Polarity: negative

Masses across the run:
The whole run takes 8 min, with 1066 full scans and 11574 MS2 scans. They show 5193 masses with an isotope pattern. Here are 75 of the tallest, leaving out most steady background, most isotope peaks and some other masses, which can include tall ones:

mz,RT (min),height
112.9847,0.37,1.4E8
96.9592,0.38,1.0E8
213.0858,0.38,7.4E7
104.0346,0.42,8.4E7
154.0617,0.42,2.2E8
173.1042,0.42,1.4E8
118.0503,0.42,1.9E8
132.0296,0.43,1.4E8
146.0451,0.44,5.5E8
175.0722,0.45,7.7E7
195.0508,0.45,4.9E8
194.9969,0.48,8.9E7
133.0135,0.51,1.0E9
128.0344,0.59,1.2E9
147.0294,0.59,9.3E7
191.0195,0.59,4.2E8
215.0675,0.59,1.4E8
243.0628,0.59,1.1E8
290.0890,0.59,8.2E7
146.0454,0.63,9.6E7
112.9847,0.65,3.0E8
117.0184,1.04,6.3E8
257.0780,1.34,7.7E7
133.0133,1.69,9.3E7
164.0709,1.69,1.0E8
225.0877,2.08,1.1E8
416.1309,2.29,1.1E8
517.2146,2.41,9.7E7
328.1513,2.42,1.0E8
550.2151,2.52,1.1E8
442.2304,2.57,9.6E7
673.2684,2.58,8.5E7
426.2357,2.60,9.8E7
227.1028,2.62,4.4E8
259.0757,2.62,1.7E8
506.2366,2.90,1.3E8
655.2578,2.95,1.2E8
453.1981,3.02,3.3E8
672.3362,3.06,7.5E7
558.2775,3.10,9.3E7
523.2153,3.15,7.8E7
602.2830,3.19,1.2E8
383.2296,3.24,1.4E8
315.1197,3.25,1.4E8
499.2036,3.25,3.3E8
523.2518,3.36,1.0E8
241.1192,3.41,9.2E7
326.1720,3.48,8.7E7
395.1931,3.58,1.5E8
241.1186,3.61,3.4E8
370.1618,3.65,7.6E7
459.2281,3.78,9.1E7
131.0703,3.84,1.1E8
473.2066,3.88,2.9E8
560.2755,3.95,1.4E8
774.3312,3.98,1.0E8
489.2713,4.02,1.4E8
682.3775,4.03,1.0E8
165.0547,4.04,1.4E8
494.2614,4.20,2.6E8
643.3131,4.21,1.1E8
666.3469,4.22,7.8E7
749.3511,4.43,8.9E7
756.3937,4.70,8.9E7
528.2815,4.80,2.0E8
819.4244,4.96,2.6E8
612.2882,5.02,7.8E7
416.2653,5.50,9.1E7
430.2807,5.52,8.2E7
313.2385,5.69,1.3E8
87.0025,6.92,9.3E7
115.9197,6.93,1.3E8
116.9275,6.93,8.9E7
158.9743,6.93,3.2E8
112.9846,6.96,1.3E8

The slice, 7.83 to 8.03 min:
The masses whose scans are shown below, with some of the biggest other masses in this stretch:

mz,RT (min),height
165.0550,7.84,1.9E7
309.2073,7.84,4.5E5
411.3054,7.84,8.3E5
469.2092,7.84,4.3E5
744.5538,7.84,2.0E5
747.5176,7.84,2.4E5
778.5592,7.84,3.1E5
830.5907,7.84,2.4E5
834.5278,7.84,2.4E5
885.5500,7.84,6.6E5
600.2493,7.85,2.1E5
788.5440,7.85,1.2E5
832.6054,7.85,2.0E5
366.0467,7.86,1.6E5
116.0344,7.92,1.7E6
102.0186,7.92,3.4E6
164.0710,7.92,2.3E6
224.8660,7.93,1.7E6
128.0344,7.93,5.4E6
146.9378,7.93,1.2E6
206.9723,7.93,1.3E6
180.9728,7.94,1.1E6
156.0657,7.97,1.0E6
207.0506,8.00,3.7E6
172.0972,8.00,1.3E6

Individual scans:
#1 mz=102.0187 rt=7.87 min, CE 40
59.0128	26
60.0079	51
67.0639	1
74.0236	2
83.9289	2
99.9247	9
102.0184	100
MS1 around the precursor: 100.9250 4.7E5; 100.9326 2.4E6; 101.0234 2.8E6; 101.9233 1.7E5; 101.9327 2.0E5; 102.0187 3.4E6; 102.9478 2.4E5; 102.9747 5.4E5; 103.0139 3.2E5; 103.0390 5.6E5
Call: Best ion formula, uncertain: C3H4NO3-. Estimated probability 0.83.
Peaks:
102.0184 = C3H4NO3- (precursor)
60.0079 = CH2NO2- (C2H2O lost)
59.0128 = C2H3O2- (HNCO lost)

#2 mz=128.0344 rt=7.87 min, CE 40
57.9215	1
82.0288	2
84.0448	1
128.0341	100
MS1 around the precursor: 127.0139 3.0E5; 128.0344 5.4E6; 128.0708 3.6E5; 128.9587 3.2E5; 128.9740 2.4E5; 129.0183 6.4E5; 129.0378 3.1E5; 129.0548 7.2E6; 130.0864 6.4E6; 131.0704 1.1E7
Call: The ion is C5H6NO3-. Estimated probability 0.95.
Peaks:
128.0341 = C5H6NO3- (precursor)
84.0448 = C4H6NO- (CO2 lost)
82.0288 = C4H4NO- (CH2O2 lost)

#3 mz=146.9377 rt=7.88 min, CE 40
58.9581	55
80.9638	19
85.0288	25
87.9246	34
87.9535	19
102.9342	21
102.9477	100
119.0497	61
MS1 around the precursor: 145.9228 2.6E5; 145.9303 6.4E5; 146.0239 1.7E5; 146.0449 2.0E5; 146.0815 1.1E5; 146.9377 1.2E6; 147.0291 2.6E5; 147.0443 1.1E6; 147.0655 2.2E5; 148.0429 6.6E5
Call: Reads as inorganic or metal-containing ion. Estimated probability 0.65. The spectrum may be mixed.

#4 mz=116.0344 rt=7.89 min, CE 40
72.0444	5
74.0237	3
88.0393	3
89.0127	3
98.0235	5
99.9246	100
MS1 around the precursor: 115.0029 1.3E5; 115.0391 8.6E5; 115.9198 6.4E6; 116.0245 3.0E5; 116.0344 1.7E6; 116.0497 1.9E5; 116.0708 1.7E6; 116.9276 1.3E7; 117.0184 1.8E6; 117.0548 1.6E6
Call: Likely formula C4H7NO3 ([M-H]-, ion C4H6NO3-). The spectrum may be mixed.

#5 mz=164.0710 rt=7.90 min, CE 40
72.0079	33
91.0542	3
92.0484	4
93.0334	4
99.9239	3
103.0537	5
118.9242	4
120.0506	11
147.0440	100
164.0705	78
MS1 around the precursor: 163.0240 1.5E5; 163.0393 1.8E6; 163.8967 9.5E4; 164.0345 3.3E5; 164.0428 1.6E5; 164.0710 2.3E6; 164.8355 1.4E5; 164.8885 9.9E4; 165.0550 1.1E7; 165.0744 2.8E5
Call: The ion is C9H10NO2-. Estimated probability 1.00. Class: Carboxylic acids and derivatives. Possibly formed in the source.
Peaks:
164.0705 = C9H10NO2- (precursor)
147.0440 = C9H7O2- (NH3 lost)
103.0537 = C8H7- (CH3NO2 lost)
93.0334 = C6H5O- (C3H5NO lost)
72.0079 = C2H2NO2- (C7H8 lost)

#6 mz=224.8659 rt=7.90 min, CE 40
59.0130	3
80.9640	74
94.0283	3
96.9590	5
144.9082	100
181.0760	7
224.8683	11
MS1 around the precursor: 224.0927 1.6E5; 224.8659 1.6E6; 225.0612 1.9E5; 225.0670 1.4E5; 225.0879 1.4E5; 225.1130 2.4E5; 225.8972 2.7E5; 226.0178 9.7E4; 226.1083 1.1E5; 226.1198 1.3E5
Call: Reads as inorganic or metal-containing ion. Estimated probability 0.80.

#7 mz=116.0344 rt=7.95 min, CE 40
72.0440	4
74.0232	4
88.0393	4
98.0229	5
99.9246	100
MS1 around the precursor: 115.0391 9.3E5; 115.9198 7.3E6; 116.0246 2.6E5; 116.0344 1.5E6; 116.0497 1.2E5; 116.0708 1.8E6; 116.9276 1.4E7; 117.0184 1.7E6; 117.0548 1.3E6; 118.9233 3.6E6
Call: Likely formula C4H7NO3 ([M-H]-, ion C4H6NO3-). The spectrum may be mixed.

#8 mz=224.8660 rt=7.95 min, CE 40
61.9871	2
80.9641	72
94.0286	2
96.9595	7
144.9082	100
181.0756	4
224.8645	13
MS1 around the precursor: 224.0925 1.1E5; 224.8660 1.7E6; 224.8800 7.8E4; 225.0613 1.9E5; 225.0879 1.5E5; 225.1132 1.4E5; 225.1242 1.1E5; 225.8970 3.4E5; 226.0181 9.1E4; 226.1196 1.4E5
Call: Reads as inorganic or metal-containing ion. Estimated probability 0.80.

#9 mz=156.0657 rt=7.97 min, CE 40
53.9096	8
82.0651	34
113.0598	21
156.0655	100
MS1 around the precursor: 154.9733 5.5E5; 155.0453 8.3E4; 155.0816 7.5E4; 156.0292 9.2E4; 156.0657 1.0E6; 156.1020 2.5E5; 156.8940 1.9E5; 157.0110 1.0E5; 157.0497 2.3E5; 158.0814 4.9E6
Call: Likely formula C7H11NO3 ([M-H]-, ion C7H10NO3-). Estimated probability 0.71.
Peaks:
156.0655 = C7H10NO3- (precursor)
113.0598 = C6H9O2- (HNCO lost)
82.0651 = C5H8N- (C2H2O3 lost)
Chance of each structure for C7H11NO3 [M-H]-:
4-(2-methylpropyl)-1,3-oxazolidine-2,5-dione, CC(C)CC1NC(=O)OC1=O (43%)
4-butyl-1,3-oxazolidine-2,5-dione, CCCCC1NC(=O)OC1=O (6%)
4-butan-2-yl-1,3-oxazolidine-2,5-dione, CCC(C)C1NC(=O)OC1=O (4%)
none of these (47%)

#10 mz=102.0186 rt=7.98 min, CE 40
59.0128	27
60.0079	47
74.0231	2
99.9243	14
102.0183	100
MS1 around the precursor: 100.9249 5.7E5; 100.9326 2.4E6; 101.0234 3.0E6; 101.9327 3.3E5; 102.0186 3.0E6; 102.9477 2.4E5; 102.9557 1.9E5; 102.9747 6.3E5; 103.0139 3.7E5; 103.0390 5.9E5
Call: Best ion formula, uncertain: C3H4NO3-. Estimated probability 0.83.
Peaks:
102.0183 = C3H4NO3- (precursor)
74.0231 = C2H4NO2- (CO lost)
60.0079 = CH2NO2- (C2H2O lost)
59.0128 = C2H3O2- (HNCO lost)

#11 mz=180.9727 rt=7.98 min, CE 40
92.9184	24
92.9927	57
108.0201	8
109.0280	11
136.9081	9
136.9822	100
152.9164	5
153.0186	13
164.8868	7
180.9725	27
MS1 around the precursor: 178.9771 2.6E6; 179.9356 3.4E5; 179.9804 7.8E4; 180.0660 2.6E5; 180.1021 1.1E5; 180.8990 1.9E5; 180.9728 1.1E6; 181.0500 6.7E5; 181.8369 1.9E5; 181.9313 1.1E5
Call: Precursor loses CO2 to 136.9822. Candidate ion formulas, none certain: C3H2FN2O4S- 0.15.

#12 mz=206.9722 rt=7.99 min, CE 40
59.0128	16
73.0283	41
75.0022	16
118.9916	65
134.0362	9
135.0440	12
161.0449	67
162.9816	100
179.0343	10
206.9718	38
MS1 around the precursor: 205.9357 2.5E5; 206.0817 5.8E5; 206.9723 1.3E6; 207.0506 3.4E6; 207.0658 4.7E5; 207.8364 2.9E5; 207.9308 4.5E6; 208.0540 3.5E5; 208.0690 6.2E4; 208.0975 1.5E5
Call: Precursor loses CO2 to 162.9816. Small ions: 59.0128 C2H3O2-. The spectrum may be mixed.

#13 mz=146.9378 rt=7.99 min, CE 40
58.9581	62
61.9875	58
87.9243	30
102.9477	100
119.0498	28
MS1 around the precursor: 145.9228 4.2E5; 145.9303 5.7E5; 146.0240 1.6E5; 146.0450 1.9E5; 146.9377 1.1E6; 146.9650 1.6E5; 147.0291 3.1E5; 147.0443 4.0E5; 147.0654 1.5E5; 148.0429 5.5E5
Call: Reads as inorganic or metal-containing ion. Estimated probability 0.80. The spectrum may be mixed.

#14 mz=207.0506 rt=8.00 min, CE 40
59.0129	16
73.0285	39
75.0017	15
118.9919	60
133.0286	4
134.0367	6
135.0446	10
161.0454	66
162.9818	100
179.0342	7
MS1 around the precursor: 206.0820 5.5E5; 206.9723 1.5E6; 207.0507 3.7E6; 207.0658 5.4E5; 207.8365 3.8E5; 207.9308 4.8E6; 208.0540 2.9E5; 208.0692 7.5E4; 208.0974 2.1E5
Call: Best ion formula, uncertain: C7H11O7-.

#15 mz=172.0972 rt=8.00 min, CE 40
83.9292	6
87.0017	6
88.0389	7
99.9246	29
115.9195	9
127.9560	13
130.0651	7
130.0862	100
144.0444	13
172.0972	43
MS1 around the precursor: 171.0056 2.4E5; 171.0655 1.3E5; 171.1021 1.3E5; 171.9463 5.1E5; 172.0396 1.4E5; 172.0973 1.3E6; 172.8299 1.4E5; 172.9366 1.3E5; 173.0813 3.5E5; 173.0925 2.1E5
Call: Likely formula C8H15NO3 ([M-H]-, ion C8H14NO3-). Estimated probability 1.00. Class: Carboxylic acids and derivatives.
Peaks:
172.0972 = C8H14NO3- (precursor)
130.0862 = C6H12NO2- (C2H2O lost)
88.0389 = C3H6NO2- (C5H8O lost)
Chance of each structure for C8H15NO3 [M-H]-:
N-acetyl-l-leucine, CC(=O)NC(CC(C)C)C(=O)O (38%)
N-Acetyl-allo-isoleucine, CCC(C)C(NC(C)=O)C(=O)O (6%)
N-acetyl-d-norleucine, CCCCC(NC(C)=O)C(=O)O (4%)
none of these (52%)

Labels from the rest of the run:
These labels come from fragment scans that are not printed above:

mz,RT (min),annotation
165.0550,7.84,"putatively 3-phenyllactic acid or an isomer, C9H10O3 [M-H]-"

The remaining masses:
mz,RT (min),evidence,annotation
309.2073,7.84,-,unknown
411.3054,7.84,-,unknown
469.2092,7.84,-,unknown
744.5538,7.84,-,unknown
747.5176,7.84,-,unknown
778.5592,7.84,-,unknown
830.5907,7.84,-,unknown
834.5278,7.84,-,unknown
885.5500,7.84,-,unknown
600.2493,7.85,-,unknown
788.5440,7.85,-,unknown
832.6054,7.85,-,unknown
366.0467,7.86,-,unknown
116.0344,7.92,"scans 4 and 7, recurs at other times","probably C4H7NO3 [M-H]- (the spectrum may be mixed) (perhaps background, or a peak's tail)"
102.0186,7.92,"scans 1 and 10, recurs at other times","tentatively C3H4NO3- (perhaps background, or a peak's tail)"
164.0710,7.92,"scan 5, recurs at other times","C9H10NO2- (perhaps background, or a peak's tail)"
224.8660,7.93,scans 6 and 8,probably an inorganic or metal-containing ion
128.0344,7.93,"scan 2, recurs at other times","C5H6NO3- (perhaps background, or a peak's tail)"
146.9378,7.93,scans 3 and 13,probably an inorganic or metal-containing ion
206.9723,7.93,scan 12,unknown
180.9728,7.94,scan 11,unknown
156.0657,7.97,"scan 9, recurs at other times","probably C7H11NO3 [M-H]- (perhaps background, or a peak's tail)"
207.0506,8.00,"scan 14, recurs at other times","tentatively C7H11O7- (perhaps background, or a peak's tail)"
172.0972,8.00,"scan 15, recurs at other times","probably C8H15NO3 [M-H]- (perhaps background, or a peak's tail)"